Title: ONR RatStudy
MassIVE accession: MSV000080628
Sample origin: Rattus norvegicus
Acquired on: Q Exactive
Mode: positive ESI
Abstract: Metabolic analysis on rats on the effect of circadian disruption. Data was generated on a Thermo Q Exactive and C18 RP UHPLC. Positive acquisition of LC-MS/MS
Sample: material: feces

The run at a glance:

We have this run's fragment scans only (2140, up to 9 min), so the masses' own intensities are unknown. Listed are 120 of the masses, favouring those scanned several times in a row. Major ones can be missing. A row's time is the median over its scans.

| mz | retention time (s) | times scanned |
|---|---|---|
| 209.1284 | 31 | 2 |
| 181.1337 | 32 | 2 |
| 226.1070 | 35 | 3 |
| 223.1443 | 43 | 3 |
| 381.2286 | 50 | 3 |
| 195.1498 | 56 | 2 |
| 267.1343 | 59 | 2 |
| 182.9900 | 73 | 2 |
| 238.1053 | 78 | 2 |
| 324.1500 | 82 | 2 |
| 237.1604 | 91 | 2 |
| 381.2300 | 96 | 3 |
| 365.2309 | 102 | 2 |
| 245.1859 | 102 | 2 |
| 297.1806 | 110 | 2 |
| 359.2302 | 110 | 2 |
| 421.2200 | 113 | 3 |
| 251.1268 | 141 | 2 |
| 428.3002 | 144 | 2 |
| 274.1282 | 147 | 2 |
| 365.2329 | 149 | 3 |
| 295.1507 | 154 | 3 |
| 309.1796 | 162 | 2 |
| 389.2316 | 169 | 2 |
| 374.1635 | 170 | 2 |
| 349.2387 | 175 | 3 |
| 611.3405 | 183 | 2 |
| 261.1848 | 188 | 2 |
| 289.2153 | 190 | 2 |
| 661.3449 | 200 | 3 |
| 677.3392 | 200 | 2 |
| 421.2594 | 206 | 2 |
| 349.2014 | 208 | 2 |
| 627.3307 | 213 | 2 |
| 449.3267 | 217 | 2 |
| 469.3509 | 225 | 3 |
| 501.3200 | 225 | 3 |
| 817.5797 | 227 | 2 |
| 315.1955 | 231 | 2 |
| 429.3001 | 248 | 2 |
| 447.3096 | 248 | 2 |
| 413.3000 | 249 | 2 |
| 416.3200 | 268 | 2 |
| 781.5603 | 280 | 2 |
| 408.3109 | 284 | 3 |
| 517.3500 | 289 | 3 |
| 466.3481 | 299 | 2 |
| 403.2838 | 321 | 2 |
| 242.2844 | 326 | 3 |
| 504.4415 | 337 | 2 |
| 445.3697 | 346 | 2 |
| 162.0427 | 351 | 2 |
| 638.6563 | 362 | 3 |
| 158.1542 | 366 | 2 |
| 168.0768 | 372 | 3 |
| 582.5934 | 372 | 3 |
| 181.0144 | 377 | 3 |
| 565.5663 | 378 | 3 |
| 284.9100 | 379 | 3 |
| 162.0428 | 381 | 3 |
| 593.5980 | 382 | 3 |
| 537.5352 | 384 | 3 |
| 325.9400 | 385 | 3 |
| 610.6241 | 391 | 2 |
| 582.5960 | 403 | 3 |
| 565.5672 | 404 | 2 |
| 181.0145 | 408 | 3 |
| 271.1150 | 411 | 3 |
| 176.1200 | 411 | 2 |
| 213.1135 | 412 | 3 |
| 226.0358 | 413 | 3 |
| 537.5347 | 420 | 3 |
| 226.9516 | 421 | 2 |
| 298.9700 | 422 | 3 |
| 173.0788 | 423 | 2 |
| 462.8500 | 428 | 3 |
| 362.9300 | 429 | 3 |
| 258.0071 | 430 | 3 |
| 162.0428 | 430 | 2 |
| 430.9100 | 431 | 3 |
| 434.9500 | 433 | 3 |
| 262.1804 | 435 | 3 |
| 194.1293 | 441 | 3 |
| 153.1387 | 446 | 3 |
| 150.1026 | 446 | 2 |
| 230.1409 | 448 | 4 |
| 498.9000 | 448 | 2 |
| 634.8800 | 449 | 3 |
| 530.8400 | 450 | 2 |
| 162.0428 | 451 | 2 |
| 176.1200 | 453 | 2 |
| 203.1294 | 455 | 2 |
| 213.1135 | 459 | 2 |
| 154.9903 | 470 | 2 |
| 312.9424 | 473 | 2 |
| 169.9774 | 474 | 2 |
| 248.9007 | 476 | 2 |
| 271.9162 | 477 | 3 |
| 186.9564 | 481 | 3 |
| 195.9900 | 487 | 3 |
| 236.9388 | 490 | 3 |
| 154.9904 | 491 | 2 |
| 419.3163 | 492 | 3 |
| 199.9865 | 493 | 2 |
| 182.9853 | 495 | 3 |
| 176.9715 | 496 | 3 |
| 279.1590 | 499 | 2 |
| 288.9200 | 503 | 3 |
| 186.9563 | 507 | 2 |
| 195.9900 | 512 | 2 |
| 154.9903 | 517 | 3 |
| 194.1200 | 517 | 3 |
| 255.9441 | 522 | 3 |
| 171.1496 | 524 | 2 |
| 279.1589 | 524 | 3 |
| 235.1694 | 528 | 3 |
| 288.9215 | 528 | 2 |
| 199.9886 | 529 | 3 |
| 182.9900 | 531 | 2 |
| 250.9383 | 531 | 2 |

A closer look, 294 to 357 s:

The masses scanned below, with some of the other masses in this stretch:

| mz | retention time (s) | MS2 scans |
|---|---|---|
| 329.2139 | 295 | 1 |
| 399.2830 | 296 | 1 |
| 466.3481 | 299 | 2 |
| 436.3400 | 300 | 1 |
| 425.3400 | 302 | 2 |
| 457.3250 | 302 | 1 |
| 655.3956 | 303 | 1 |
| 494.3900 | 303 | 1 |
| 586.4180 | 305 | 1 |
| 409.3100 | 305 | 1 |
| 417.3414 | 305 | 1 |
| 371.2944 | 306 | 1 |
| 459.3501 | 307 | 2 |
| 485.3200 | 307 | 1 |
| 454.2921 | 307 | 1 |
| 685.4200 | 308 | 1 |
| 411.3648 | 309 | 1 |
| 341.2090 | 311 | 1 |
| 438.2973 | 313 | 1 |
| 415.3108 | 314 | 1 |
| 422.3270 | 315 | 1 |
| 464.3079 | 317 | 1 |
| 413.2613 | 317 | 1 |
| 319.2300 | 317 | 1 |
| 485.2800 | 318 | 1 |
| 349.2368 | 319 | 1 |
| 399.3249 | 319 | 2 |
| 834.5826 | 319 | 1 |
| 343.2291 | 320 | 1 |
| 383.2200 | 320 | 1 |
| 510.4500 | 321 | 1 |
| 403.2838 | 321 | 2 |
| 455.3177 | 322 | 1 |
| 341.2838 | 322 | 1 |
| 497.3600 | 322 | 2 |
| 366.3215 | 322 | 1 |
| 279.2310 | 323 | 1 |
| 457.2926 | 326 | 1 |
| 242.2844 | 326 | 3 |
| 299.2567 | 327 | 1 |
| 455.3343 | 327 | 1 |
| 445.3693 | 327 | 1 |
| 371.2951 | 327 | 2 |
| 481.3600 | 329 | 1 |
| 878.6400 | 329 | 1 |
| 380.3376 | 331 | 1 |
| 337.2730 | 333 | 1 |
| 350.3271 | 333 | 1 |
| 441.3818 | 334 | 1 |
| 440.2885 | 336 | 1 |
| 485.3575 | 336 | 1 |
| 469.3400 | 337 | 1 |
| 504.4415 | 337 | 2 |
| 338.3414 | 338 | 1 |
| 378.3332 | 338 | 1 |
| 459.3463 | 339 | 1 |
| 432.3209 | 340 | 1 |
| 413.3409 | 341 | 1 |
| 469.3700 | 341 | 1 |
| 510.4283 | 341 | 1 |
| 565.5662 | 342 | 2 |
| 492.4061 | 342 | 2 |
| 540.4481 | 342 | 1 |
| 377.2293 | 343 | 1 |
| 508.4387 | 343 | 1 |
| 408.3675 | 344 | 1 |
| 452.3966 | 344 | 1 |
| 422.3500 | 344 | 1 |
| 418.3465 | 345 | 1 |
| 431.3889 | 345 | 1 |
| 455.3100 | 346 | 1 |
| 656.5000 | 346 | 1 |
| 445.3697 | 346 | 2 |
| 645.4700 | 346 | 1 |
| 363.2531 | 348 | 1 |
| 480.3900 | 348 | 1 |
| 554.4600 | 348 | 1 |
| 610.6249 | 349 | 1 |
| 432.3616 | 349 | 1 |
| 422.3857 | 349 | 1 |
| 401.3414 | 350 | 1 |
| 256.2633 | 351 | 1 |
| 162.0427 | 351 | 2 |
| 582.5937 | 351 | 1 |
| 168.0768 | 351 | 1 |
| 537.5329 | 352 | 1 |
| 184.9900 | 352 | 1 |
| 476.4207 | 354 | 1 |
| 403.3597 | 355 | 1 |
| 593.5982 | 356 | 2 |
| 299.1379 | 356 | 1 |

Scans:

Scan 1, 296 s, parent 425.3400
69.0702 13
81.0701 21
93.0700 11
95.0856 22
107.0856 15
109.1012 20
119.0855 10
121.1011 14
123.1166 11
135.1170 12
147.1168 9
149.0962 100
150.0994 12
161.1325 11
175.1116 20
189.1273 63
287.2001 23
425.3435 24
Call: [M+H]+ of C29H44O2; a weak lead is alpha-Tocotrienol, CC(C)=CCCC(C)=CCCC(C)=CCCC1(C)CCc2c(C)c(O)c(C)c(C)c2O1 or something close to it.
Structure candidates for C29H44O2 [M+H]+, most likely first:
alpha-Tocotrienol, CC(C)=CCCC(C)=CCCC(C)=CCCC1(C)CCc2c(C)c(O)c(C)c(C)c2O1 0.31
CC(=CCCC(C)=CCCC(C)=CCCC1(C)CCc2c(C)cc(C)c(C)c2O1)CO (in silico) 0.06
CC(C)C1=C2C3CCC4C(C)(CCC5C(C)(C)CCCC54C)C3CCC2(C=O)CC1=O 0.03
none of these 0.60
Fragment ions:
69.0702 C5H9+
81.0701 C6H9+
93.0700 C7H9+
95.0856 C7H11+
107.0856 C8H11+
109.1012 C8H13+
119.0855 C9H11+
121.1011 C9H13+
123.1166 C9H15+
135.1170 C10H15+
147.1168 C11H15+
149.0962 C10H13O+
161.1325 C12H17+
175.1116 C12H15O+
189.1273 C13H17O+
287.2001 C19H27O2+ (loss of C10H18)
425.3435 C29H45O2+ precursor

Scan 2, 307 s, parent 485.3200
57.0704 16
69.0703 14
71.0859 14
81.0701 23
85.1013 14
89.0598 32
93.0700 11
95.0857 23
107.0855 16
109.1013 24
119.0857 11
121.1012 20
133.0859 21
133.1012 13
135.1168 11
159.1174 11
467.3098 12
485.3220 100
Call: Mass differences fit H2O to 467.3098. Fragments with one fitting formula: 159.1174 C12H15+, 135.1168 C10H15+, 133.1012 C10H13+, 121.1012 C9H13+, 119.0857 C9H11+, 109.1013 C8H13+, 107.0855 C8H11+, 95.0857 C7H11+, 93.0700 C7H9+, 89.0598 C4H9O2+, 85.1013 C6H13+, 81.0701 C6H9+, 71.0859 C5H11+, 69.0703 C5H9+, 57.0704 C4H9+. Ranked ion formulas (unconfirmed): C25H45N2O7+, score 0.33. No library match.

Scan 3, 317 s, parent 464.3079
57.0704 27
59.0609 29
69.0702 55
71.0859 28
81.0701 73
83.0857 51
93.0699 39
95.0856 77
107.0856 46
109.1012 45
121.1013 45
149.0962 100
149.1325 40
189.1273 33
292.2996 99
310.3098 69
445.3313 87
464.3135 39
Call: Fragments with one fitting formula: 149.1325 C11H17+, 121.1013 C9H13+, 109.1012 C8H13+, 107.0856 C8H11+, 95.0856 C7H11+, 93.0699 C7H9+, 83.0857 C6H11+, 81.0701 C6H9+, 71.0859 C5H11+, 69.0702 C5H9+, 59.0609 C2H7N2+, 57.0704 C4H9+. Formula: undetermined. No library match.

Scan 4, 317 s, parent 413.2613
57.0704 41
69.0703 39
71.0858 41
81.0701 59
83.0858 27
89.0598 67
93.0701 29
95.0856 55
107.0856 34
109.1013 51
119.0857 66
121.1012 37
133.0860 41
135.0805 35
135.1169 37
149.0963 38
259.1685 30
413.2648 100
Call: Fragments with one fitting formula: 135.1169 C10H15+, 121.1012 C9H13+, 119.0857 C9H11+, 109.1013 C8H13+, 107.0856 C8H11+, 95.0856 C7H11+, 93.0701 C7H9+, 89.0598 C4H9O2+, 83.0858 C6H11+, 81.0701 C6H9+, 71.0858 C5H11+, 69.0703 C5H9+, 57.0704 C4H9+. Formula: undetermined. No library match.

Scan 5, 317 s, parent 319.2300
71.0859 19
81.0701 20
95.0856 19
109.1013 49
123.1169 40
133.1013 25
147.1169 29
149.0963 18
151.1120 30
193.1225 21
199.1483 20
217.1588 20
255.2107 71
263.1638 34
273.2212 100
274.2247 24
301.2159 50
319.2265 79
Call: Fragments with one fitting formula: 109.1013 C8H13+, 95.0856 C7H11+, 81.0701 C6H9+, 71.0859 C5H11+. Formula: undetermined. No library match.

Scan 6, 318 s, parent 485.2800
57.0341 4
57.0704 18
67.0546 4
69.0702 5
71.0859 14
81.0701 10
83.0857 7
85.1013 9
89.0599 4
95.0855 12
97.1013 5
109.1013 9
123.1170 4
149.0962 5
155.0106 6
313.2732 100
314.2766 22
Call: Fragments with one fitting formula: 109.1013 C8H13+, 95.0855 C7H11+, 85.1013 C6H13+, 83.0857 C6H11+, 81.0701 C6H9+, 71.0859 C5H11+, 69.0702 C5H9+, 57.0704 C4H9+. Formula: undetermined. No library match.

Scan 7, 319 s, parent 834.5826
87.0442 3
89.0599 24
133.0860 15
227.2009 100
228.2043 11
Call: Likely CCCCCCCCCCCC(=O)OCCOCCOCCOCCOCCOCCOCCOCCOCCOCCOCCOCCOCCOCCO or a close isomer (C40H80O16, [M+NH4]+).
Fragment ions:
89.0599 C4H9O2+
133.0860 C6H13O3+
227.2009 C14H27O2+

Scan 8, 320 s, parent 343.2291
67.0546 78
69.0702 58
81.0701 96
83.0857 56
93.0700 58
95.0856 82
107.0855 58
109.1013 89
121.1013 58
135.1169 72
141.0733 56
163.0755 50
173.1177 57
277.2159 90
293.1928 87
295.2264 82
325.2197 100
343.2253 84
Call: Ion formula probably C22H31O3+. This spectrum alone may not be enough to confirm it.
Fragment ions:
67.0546 C5H7+
69.0702 C5H9+
81.0701 C6H9+
83.0857 C6H11+
93.0700 C7H9+
95.0856 C7H11+
107.0855 C8H11+
109.1013 C8H13+
121.1013 C9H13+
135.1169 C10H15+
163.0755 C10H11O2+ (loss of C12H20O)
173.1177 C9H17O3+ (loss of C13H14)
277.2159 C18H29O2+ (loss of C4H2O)
343.2253 C22H31O3+ precursor

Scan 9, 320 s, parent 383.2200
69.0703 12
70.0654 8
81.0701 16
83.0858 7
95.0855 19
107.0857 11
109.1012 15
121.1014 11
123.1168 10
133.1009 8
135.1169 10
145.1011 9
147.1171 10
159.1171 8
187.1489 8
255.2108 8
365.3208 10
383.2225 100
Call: Fragments with one fitting formula: 159.1171 C12H15+, 147.1171 C11H15+, 145.1011 C11H13+, 135.1169 C10H15+, 133.1009 C10H13+, 123.1168 C9H15+, 121.1014 C9H13+, 109.1012 C8H13+, 107.0857 C8H11+, 95.0855 C7H11+, 83.0858 C6H11+, 81.0701 C6H9+, 70.0654 C4H8N+, 69.0703 C5H9+. Ranked ion formulas (unconfirmed): C19H31N2O6+, score 0.10. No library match.

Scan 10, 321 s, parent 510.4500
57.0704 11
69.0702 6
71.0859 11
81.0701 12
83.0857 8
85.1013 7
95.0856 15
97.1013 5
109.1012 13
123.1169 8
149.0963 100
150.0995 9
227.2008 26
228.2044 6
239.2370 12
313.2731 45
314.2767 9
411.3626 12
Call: Ranked ion formulas (unconfirmed): C31H60NO4+, score 0.65. Assuming C31H60NO4+: assigned product ions: 411.3626 C29H47O+, 313.2731 C19H37O3+, 239.2370 C16H31O+, 227.2008 C14H27O2+, 149.0963 C10H13O+, 123.1169 C9H15+, 109.1012 C8H13+, 97.1013 C7H13+, 95.0856 C7H11+, 85.1013 C6H13+, 83.0857 C6H11+, 81.0701 C6H9+, 71.0859 C5H11+, 69.0702 C5H9+, 57.0704 C4H9+. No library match.

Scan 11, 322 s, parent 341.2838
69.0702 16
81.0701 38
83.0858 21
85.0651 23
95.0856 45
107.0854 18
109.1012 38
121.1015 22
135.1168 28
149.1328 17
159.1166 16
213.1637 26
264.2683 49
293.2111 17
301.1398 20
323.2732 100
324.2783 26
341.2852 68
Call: Ion formula C24H37O+; adduct and structure open. A better scan would help confirm this.
Fragment ions:
69.0702 C5H9+
81.0701 C6H9+
83.0858 C6H11+
85.0651 C5H9O+
95.0856 C7H11+
107.0854 C8H11+
109.1012 C8H13+
121.1015 C9H13+
135.1168 C10H15+
149.1328 C11H17+ (loss of C13H20O)
159.1166 C12H15+ (loss of C12H22O)
213.1637 C16H21+ (loss of C8H16O)
323.2732 C24H35+ (loss of H2O)
341.2852 C24H37O+ precursor

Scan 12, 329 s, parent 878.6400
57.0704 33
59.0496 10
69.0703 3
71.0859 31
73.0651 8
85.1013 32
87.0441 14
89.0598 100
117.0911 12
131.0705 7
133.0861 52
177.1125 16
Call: [M+NH4]+ of C43H88O16; a weak lead is CCCCCCCCCCCCCOCCOCCOCCOCCOCCOCCOCCOCCOCCOCCOCCOCCOCCOCCOCCO or something close to it.
Structure candidates for C43H88O16 [M+NH4]+, most likely first:
CCCCCCCCCCCCCOCCOCCOCCOCCOCCOCCOCCOCCOCCOCCOCCOCCOCCOCCOCCO 0.28
CC(C)CCCCCCCCCCOCCOCCOCCOCCOCCOCCOCCOCCOCCOCCOCCOCCOCCOCCOCCO 0.07
none of these 0.65
Fragment ions:
57.0704 C4H9+
59.0496 C3H7O+
71.0859 C5H11+
73.0651 C4H9O+
85.1013 C6H13+
87.0441 C4H7O2+
89.0598 C4H9O2+
117.0911 C6H13O2+
131.0705 C6H11O3+
133.0861 C6H13O3+
177.1125 C8H17O4+

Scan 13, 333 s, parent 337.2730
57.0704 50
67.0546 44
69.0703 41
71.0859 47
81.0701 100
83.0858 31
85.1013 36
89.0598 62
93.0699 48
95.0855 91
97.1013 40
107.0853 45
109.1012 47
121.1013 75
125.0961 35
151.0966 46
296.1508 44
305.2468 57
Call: Ion formula probably C21H37O3+.
Fragment ions:
57.0704 C4H9+
67.0546 C5H7+
69.0703 C5H9+
71.0859 C5H11+
81.0701 C6H9+
83.0858 C6H11+
85.1013 C6H13+
93.0699 C7H9+
95.0855 C7H11+
97.1013 C7H13+
107.0853 C8H11+
109.1012 C8H13+
121.1013 C9H13+
125.0961 C8H13O+
305.2468 C20H33O2+ (loss of CH4O)

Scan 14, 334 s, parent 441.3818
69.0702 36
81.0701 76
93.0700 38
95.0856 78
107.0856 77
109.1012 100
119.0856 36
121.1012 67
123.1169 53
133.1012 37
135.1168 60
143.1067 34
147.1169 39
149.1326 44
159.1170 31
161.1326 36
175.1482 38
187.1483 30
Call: Fragments with one fitting formula: 161.1326 C12H17+, 159.1170 C12H15+, 149.1326 C11H17+, 147.1169 C11H15+, 135.1168 C10H15+, 133.1012 C10H13+, 123.1169 C9H15+, 121.1012 C9H13+, 119.0856 C9H11+, 109.1012 C8H13+, 107.0856 C8H11+, 95.0856 C7H11+, 93.0700 C7H9+, 81.0701 C6H9+, 69.0702 C5H9+. Ranked ion formulas (unconfirmed): C29H49N2O+, score 0.09. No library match.

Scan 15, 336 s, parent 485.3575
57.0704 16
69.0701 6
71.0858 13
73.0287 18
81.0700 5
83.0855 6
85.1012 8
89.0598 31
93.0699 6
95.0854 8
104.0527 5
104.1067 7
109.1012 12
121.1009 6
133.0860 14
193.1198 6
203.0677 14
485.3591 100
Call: Fragments with one fitting formula: 121.1009 C9H13+, 109.1012 C8H13+, 104.1067 C5H14NO+, 95.0854 C7H11+, 93.0699 C7H9+, 89.0598 C4H9O2+, 85.1012 C6H13+, 83.0855 C6H11+, 81.0700 C6H9+, 73.0287 C3H5O2+, 71.0858 C5H11+, 69.0701 C5H9+, 57.0704 C4H9+. Ranked ion formulas (unconfirmed): C26H49N2O6+, score 0.27. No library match.

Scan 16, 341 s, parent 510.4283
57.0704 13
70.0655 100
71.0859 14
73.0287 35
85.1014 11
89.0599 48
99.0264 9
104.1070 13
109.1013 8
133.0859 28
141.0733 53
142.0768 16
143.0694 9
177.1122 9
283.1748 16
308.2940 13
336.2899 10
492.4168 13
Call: C29H56N3O4+; most likely C29H55N3O4 as [M+H]+. No structure assigned. A better scan would help confirm this.
Fragment ions:
57.0704 C4H9+
70.0655 C4H8N+
71.0859 C5H11+
73.0287 C3H5O2+
85.1014 C6H13+
104.1070 C5H14NO+
109.1013 C8H13+
308.2940 C20H38NO+
336.2899 C21H38NO2+ (loss of C8H18N2O2)
492.4168 C29H54N3O3+ (loss of H2O)

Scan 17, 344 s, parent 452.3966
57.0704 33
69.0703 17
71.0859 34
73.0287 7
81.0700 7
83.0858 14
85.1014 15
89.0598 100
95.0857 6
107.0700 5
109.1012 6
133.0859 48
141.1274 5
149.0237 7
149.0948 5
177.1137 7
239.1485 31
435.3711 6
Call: [M+NH4]+ of C24H50O6; a weak lead is CCCCCCCCCCCCCCOCCOCCOCCOCCOCCO or something close to it. Likely class: Organooxygen compounds.
Fragment ions:
57.0704 C4H9+
69.0703 C5H9+
71.0859 C5H11+
73.0287 C3H5O2+
81.0700 C6H9+
83.0858 C6H11+
85.1014 C6H13+
95.0857 C7H11+
107.0700 C4H11O3+
109.1012 C8H13+
141.1274 C9H17O+
239.1485 C10H23O6+
435.3711 C24H51O6+ (loss of NH3)

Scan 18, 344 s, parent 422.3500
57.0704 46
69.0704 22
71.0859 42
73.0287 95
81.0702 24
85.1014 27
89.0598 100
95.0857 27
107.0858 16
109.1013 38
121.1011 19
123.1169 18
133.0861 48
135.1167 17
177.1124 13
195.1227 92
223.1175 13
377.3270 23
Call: C22H48NO6+; most likely C22H44O6 as [M+NH4]+. No structure assigned.
Structure candidates for C22H44O6 [M+NH4]+, most likely first:
CCCCCCCCCCCCCOCCOCCOCCOCCOC=O (in silico) 0.20
none of these 0.80
Fragment ions:
57.0704 C4H9+
69.0704 C5H9+
71.0859 C5H11+
73.0287 C3H5O2+
81.0702 C6H9+
85.1014 C6H13+
95.0857 C7H11+
107.0858 C8H11+
109.1013 C8H13+
121.1011 C9H13+
123.1169 C9H15+
135.1167 C10H15+
195.1227 C8H19O5+
223.1175 C9H19O6+ (loss of C13H29N)
377.3270 C21H45O5+ (loss of CH3NO)

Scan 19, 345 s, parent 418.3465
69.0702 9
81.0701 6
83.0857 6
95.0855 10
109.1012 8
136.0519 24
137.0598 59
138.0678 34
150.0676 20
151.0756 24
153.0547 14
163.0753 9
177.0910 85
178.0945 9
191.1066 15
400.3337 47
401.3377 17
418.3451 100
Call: Fragments with one fitting formula: 109.1012 C8H13+, 95.0855 C7H11+, 83.0857 C6H11+, 81.0701 C6H9+, 69.0702 C5H9+. Formula: undetermined. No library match.

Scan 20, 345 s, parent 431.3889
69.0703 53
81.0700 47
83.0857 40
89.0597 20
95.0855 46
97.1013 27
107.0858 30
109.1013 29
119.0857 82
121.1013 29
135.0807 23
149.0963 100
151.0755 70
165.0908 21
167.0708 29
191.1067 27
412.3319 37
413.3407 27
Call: C29H51O2+; most likely C29H50O2 as [M+H]+. No structure assigned.
Structure candidates for C29H50O2 [M+H]+, most likely first:
alpha-Tocopherol, Cc1c(C)c2c(c(C)c1O)CCC(C)(CCCC(C)CCCC(C)CCCC(C)C)O2 0.45
Cc1c(C)c2c(c(C)c1O)CC(CCCC(C)CCCC(C)CCCC(C)C)C(C)O2 0.06
CC1=C(C)C(=O)C(CCC(C)CCCC(C)CCCC(C)CCCC(C)C)=C(C)C1=O 0.05
Cc1c(C)c2c(c(C)c1O)C(C)C(C)(CCCC(C)CCCC(C)CCCC(C)C)O2 (in silico) 0.03
none of these 0.41
Fragment ions:
69.0703 C5H9+
81.0700 C6H9+
83.0857 C6H11+
95.0855 C7H11+
97.1013 C7H13+
107.0858 C8H11+
109.1013 C8H13+
119.0857 C9H11+
121.1013 C9H13+
135.0807 C9H11O+
149.0963 C10H13O+
151.0755 C9H11O2+
165.0908 C10H13O2+
191.1067 C12H15O2+

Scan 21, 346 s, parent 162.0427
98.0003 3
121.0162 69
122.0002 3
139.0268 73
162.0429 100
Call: Probably not a sample metabolite as such: calcium adduct ion, CaC2H10N4O2+.

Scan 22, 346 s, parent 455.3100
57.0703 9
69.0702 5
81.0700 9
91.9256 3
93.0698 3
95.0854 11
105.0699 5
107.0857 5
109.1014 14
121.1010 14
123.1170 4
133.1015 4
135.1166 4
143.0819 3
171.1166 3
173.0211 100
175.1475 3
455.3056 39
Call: Ion formula probably C27H44NaO4+. This ion alone may not settle the call.
Fragment ions:
57.0703 C4H9+
69.0702 C5H9+
81.0700 C6H9+
95.0854 C7H11+
105.0699 C8H9+
107.0857 C8H11+
109.1014 C8H13+
121.1010 C9H13+
123.1170 C9H15+
133.1015 C10H13+
135.1166 C10H15+
173.0211 C8H6NaO3+

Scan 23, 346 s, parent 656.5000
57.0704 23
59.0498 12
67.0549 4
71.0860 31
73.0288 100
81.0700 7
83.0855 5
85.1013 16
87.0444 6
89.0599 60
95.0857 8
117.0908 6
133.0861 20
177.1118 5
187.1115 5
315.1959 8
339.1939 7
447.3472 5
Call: Fragments with one fitting formula: 95.0857 C7H11+, 89.0599 C4H9O2+, 87.0444 C4H7O2+, 85.1013 C6H13+, 81.0700 C6H9+, 73.0288 C3H5O2+, 71.0860 C5H11+, 59.0498 C3H7O+, 57.0704 C4H9+. Formula: undetermined. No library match.

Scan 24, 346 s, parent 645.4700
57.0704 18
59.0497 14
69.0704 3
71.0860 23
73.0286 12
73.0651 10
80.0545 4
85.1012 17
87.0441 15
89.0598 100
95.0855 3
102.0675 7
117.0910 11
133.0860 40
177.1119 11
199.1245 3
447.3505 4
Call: Fragments with one fitting formula: 89.0598 C4H9O2+, 87.0441 C4H7O2+, 85.1012 C6H13+, 73.0286 C3H5O2+, 71.0860 C5H11+, 59.0497 C3H7O+, 57.0704 C4H9+. Formula: undetermined. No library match.

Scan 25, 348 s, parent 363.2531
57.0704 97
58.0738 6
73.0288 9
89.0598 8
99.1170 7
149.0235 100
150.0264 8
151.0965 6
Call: [M+H]+ of C22H34O4; a weak lead is Diheptyl phthalate, CCCCCCCOC(=O)c1ccccc1C(=O)OCCCCCCC or something close to it.
Fragment ions:
57.0704 C4H9+
73.0288 C3H5O2+
99.1170 C7H15+
149.0235 C8H5O3+
151.0965 C6H15O4+

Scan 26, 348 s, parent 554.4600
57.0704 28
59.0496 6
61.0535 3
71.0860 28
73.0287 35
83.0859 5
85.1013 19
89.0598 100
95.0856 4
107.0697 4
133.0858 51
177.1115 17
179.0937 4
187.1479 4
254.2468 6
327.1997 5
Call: [M+NH4]+ of C29H60O8; a weak lead is CCCCCCCCCCCCCCCOCCOCCOCCOCCOCCOCCOCCO or something close to it.
Structure candidates for C29H60O8 [M+NH4]+, most likely first:
CCCCCCCCCCCCCCCOCCOCCOCCOCCOCCOCCOCCO 0.38
none of these 0.62
Fragment ions:
57.0704 C4H9+
59.0496 C3H7O+
71.0860 C5H11+
73.0287 C3H5O2+
83.0859 C6H11+
85.1013 C6H13+
95.0856 C7H11+
107.0697 C4H11O3+
187.1479 C14H19+
254.2468 C16H32NO+
327.1997 C14H31O8+

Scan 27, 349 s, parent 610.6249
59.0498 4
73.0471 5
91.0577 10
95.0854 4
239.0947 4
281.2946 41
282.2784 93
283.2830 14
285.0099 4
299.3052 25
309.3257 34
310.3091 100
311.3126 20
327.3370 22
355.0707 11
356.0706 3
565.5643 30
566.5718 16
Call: Ranked ion formulas (unconfirmed): C38H80N3O2+, score 0.39. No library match.

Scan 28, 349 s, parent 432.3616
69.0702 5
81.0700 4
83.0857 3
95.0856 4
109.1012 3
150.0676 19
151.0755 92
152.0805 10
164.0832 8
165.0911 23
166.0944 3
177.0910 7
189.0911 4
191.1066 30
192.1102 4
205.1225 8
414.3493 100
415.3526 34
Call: Mass differences fit H2O to 414.3493. Fragments with one fitting formula: 69.0702 C5H9+. Formula: undetermined. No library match.

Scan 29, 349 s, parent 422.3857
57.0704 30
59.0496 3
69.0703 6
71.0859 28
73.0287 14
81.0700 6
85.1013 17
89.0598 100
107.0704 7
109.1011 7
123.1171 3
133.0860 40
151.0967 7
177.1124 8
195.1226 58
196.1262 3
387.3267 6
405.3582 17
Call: C23H52NO5+; most likely C23H48O5 as [M+NH4]+. No structure assigned. A better scan would help confirm this.
Structure candidates for C23H48O5 [M+NH4]+, most likely first:
2-[2-[2-(2-pentadecoxyethoxy)ethoxy]ethoxy]ethanol, CCCCCCCCCCCCCCCOCCOCCOCCOCCO 0.34
none of these 0.66
Fragment ions:
57.0704 C4H9+
69.0703 C5H9+
71.0859 C5H11+
73.0287 C3H5O2+
81.0700 C6H9+
85.1013 C6H13+
107.0704 C4H11O3+
109.1011 C8H13+
151.0967 C6H15O4+
195.1226 C8H19O5+
405.3582 C23H49O5+ (loss of NH3)

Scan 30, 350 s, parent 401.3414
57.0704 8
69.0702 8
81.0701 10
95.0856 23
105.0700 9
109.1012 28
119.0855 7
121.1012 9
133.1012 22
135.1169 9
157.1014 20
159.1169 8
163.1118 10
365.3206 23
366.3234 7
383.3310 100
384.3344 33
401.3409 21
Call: C27H45O2+; most likely C27H44O2 as [M+H]+. No structure assigned.
Structure candidates for C27H44O2 [M+H]+, most likely first:
C=C1CCC(O)CC1=CC=C1C(O)CCC2(C)C1CCC2C(C)CCCC(C)C 0.10
7-Oxocholesterol, CC(C)CCCC(C)C1CCC2C3C(=O)C=C4CC(O)CCC4(C)C3CCC12C 0.07
alfacalcidol, C=C1C(=CC=C2CCCC3(C)C2CCC3C(C)CCCC(C)C)CC(O)CC1O 0.06
Cholesta-5,7-diene-1,3-diol, CC(C)CCCC(C)C1CCC2C3=CC=C4CC(O)CC(O)C4(C)C3CCC21C 0.05
Calcidiol, C=C1CCC(O)CC1=CC=C1CCCC2(C)C1CCC2C(C)CCCC(C)(C)O 0.04
none of these 0.68
Fragment ions:
57.0704 C4H9+
69.0702 C5H9+
81.0701 C6H9+
95.0856 C7H11+
105.0700 C8H9+
109.1012 C8H13+
119.0855 C9H11+
121.1012 C9H13+
133.1012 C10H13+
135.1169 C10H15+
157.1014 C12H13+
159.1169 C12H15+
163.1118 C11H15O+
365.3206 C27H41+ (loss of 2 H2O)
383.3310 C27H43O+ (loss of H2O)
401.3409 C27H45O2+ precursor

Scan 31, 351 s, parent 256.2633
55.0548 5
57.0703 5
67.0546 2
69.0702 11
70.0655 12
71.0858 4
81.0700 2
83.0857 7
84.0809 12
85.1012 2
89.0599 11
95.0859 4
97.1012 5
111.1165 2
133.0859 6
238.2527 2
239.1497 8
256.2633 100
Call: C16H34NO+; most likely C16H33NO as [M+H]+. No structure assigned.
Fragment ions:
55.0548 C4H7+
57.0703 C4H9+ (loss of C12H25NO)
67.0546 C5H7+
69.0702 C5H9+ (loss of C11H25NO)
70.0655 C4H8N+ (loss of C12H26O)
71.0858 C5H11+ (loss of C11H23NO)
81.0700 C6H9+
83.0857 C6H11+ (loss of C10H23NO)
84.0809 C5H10N+ (loss of C11H24O)
85.1012 C6H13+ (loss of C10H21NO)
95.0859 C7H11+
97.1012 C7H13+ (loss of C9H21NO)
111.1165 C8H15+ (loss of C8H19NO)
238.2527 C16H32N+ (loss of H2O)
256.2633 C16H34NO+ precursor

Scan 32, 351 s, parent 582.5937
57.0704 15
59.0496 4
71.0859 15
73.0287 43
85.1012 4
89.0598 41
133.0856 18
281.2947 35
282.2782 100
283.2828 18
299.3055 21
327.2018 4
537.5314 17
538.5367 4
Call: Ion formula probably C36H76N3O2+.
Structure candidates for C36H72N2O2 [M+NH4]+, most likely first:
N-[2-(hexadecanoylamino)ethyl]octadecanamide, CCCCCCCCCCCCCCCCCC(=O)NCCNC(=O)CCCCCCCCCCCCCCC 0.16
none of these 0.84
Fragment ions:
57.0704 C4H9+
71.0859 C5H11+
73.0287 C3H5O2+
85.1012 C6H13+
281.2947 C18H37N2+
282.2782 C18H36NO+
299.3055 C18H39N2O+

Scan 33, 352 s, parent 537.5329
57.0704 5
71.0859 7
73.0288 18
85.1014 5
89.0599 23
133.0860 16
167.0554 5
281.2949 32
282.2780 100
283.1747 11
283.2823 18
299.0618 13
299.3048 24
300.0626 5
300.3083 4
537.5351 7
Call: [M+H]+ of C34H68N2O2; a weak lead is N-[2-(hexadecanoylamino)ethyl]hexadecanamide, CCCCCCCCCCCCCCCC(=O)NCCNC(=O)CCCCCCCCCCCCCCC or something close to it.
Fragment ions:
57.0704 C4H9+
71.0859 C5H11+
73.0288 C3H5O2+
85.1014 C6H13+
281.2949 C18H37N2+
282.2780 C18H36NO+
299.3048 C18H39N2O+
537.5351 C34H69N2O2+ precursor

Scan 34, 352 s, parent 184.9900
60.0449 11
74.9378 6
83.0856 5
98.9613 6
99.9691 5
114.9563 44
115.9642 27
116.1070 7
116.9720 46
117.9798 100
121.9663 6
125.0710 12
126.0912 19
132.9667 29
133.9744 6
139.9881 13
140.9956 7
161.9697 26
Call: Reads as inorganic or metal-containing ion.

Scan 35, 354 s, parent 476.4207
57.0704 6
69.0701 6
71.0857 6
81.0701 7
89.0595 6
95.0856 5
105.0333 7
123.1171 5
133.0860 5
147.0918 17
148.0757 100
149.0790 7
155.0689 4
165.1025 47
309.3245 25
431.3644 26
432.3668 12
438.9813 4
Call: C29H54N3O2+; most likely C29H50N2O2 as [M+NH4]+. No structure assigned.
Structure candidates for C29H50N2O2 [M+NH4]+, most likely first:
CCCCCCCCCCCCCCCCCCCC(=O)NCCNC(=O)c1ccccc1 (in silico) 0.22
none of these 0.78
Fragment ions:
57.0704 C4H9+
69.0701 C5H9+
71.0857 C5H11+
81.0701 C6H9+
95.0856 C7H11+
105.0333 C7H5O+
123.1171 C9H15+
147.0918 C9H11N2+
148.0757 C9H10NO+
165.1025 C9H13N2O+
309.3245 C20H41N2+ (loss of C9H13NO2)
431.3644 C27H47N2O2+ (loss of C2H7N)

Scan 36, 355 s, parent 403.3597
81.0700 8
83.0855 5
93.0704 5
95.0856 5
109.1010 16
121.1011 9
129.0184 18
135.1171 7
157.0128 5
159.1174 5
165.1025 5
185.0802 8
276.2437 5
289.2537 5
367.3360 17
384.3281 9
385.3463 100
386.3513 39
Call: Ion formula probably C27H47O2+.
Structure candidates for C27H46O2 [M+H]+, most likely first:
7alpha-Hydroxycholesterol, CC(C)CCCC(C)C1CCC2C3C(O)C=C4CC(O)CCC4(C)C3CCC12C 0.27
CC(C)CCCC(C)C1CCC2(O)C3CC=C4CC(O)CCC4(C)C3CCC12C 0.13
5Alpha-Cholestan-3Beta-Ol-6-One, CC(C)CCCC(C)C1CCC2C3CC(=O)C4CC(O)CCC4(C)C3CCC12C 0.08
CCCCCCCCC1CCC2C3CC(=O)C4CC(O)CCC4(C)C3CCC12C 0.05
5a-hydroxy-6-ketocholestane, CC(C)CCCC(C)C1CCC2C3CC(=O)C4(O)CCCCC4(C)C3CCC12C 0.03
none of these 0.44
Fragment ions:
81.0700 C6H9+
83.0855 C6H11+
93.0704 C7H9+
95.0856 C7H11+
109.1010 C8H13+
121.1011 C9H13+
135.1171 C10H15+
159.1174 C12H15+
289.2537 C20H33O+ (loss of C7H14O)
367.3360 C27H43+ (loss of 2 H2O)
385.3463 C27H45O+ (loss of H2O)

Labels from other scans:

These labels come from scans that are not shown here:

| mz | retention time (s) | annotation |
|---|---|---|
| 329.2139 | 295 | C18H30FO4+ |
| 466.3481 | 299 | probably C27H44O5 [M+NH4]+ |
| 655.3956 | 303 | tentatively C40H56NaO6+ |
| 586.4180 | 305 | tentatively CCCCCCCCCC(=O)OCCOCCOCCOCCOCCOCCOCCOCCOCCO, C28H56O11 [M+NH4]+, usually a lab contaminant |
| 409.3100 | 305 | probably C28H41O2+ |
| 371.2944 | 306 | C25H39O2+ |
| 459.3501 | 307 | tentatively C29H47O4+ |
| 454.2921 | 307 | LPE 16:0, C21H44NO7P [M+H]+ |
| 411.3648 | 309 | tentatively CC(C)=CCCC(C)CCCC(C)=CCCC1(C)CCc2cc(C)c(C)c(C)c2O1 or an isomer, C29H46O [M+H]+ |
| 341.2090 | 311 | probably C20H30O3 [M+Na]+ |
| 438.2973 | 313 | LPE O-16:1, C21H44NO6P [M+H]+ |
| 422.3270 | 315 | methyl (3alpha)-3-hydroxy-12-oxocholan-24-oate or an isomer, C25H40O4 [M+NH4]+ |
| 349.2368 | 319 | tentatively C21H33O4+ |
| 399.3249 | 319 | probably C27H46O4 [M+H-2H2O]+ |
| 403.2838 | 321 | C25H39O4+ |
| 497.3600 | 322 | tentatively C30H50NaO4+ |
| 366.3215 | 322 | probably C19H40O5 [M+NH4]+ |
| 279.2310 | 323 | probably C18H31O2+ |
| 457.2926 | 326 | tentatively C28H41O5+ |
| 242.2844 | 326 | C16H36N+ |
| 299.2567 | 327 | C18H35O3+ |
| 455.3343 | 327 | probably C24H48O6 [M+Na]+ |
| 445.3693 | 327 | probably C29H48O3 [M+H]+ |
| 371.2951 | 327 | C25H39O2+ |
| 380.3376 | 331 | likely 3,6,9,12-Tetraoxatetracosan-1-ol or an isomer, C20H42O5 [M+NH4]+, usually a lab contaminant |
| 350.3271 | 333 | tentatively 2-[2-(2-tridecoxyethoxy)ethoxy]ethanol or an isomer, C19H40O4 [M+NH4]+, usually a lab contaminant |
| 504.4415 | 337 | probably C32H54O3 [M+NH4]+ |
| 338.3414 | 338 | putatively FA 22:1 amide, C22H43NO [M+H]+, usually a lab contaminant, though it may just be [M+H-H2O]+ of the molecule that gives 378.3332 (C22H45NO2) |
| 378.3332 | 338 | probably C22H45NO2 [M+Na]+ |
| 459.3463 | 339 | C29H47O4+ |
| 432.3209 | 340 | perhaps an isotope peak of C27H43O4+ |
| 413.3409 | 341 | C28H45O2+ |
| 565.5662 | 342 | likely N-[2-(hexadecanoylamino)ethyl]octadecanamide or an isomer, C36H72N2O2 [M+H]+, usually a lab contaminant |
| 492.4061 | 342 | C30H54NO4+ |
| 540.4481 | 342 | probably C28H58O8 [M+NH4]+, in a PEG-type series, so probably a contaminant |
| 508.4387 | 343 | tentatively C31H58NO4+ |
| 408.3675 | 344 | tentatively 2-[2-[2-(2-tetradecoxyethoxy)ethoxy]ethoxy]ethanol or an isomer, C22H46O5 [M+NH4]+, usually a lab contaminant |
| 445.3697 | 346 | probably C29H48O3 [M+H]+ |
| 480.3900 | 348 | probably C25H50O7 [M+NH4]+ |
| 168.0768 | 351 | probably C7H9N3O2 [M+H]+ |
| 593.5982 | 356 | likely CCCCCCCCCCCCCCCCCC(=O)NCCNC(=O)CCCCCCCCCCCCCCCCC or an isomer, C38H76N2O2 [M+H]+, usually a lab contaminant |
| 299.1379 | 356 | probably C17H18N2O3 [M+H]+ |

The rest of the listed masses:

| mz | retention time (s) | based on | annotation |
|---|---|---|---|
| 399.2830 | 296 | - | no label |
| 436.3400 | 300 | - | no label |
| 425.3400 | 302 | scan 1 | tentatively alpha-Tocotrienol or an isomer, C29H44O2 [M+H]+ |
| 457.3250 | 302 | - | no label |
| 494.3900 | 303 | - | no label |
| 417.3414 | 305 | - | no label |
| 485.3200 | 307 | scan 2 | no label |
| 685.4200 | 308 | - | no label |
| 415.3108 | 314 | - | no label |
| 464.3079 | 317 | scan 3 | no label |
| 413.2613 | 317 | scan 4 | no label |
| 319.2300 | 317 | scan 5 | no label |
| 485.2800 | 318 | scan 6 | no label |
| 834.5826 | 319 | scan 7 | likely CCCCCCCCCCCC(=O)OCCOCCOCCOCCOCCOCCOCCOCCOCCOCCOCCOCCOCCOCCO or an isomer, C40H80O16 [M+NH4]+, usually a lab contaminant |
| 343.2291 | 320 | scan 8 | tentatively C22H31O3+ |
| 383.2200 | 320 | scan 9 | no label |
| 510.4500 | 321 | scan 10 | no label |
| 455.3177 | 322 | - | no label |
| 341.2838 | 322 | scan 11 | probably C24H37O+ |
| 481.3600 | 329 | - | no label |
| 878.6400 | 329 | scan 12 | tentatively CCCCCCCCCCCCCOCCOCCOCCOCCOCCOCCOCCOCCOCCOCCOCCOCCOCCOCCOCCO or an isomer, C43H88O16 [M+NH4]+, usually a lab contaminant |
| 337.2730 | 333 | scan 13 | tentatively C21H37O3+ |
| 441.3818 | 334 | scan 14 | no label |
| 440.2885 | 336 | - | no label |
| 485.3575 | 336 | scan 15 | no label |
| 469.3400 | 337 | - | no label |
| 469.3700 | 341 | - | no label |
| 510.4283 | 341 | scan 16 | probably C29H55N3O4 [M+H]+ |
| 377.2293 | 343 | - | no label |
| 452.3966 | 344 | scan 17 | tentatively CCCCCCCCCCCCCCOCCOCCOCCOCCOCCO or an isomer, C24H50O6 [M+NH4]+, usually a lab contaminant |
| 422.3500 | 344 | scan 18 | probably C22H44O6 [M+NH4]+ |
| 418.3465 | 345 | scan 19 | no label |
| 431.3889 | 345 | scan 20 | probably C29H50O2 [M+H]+ |
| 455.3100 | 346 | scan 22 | tentatively C27H44NaO4+ |
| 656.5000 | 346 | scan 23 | no label |
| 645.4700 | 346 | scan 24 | no label |
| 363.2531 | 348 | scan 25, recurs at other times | tentatively Diheptyl phthalate or an isomer, C22H34O4 [M+H]+, usually a lab contaminant (perhaps background, or a peak's tail) |
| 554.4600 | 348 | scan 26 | tentatively CCCCCCCCCCCCCCCOCCOCCOCCOCCOCCOCCOCCO or an isomer, C29H60O8 [M+NH4]+, usually a lab contaminant |
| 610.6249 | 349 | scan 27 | no label |
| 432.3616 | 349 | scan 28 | no label |
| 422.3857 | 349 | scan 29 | probably C23H48O5 [M+NH4]+ |
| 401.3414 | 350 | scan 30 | probably C27H44O2 [M+H]+ |
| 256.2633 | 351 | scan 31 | probably C16H33NO [M+H]+ |
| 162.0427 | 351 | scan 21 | probably a calcium adduct ion |
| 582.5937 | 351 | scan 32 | tentatively C36H76N3O2+ |
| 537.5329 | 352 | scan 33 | tentatively N-[2-(hexadecanoylamino)ethyl]hexadecanamide or an isomer, C34H68N2O2 [M+H]+, usually a lab contaminant |
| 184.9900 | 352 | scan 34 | probably an inorganic or metal-containing ion |
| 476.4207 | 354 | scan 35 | probably C29H50N2O2 [M+NH4]+ |
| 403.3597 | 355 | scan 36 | tentatively C27H47O2+ |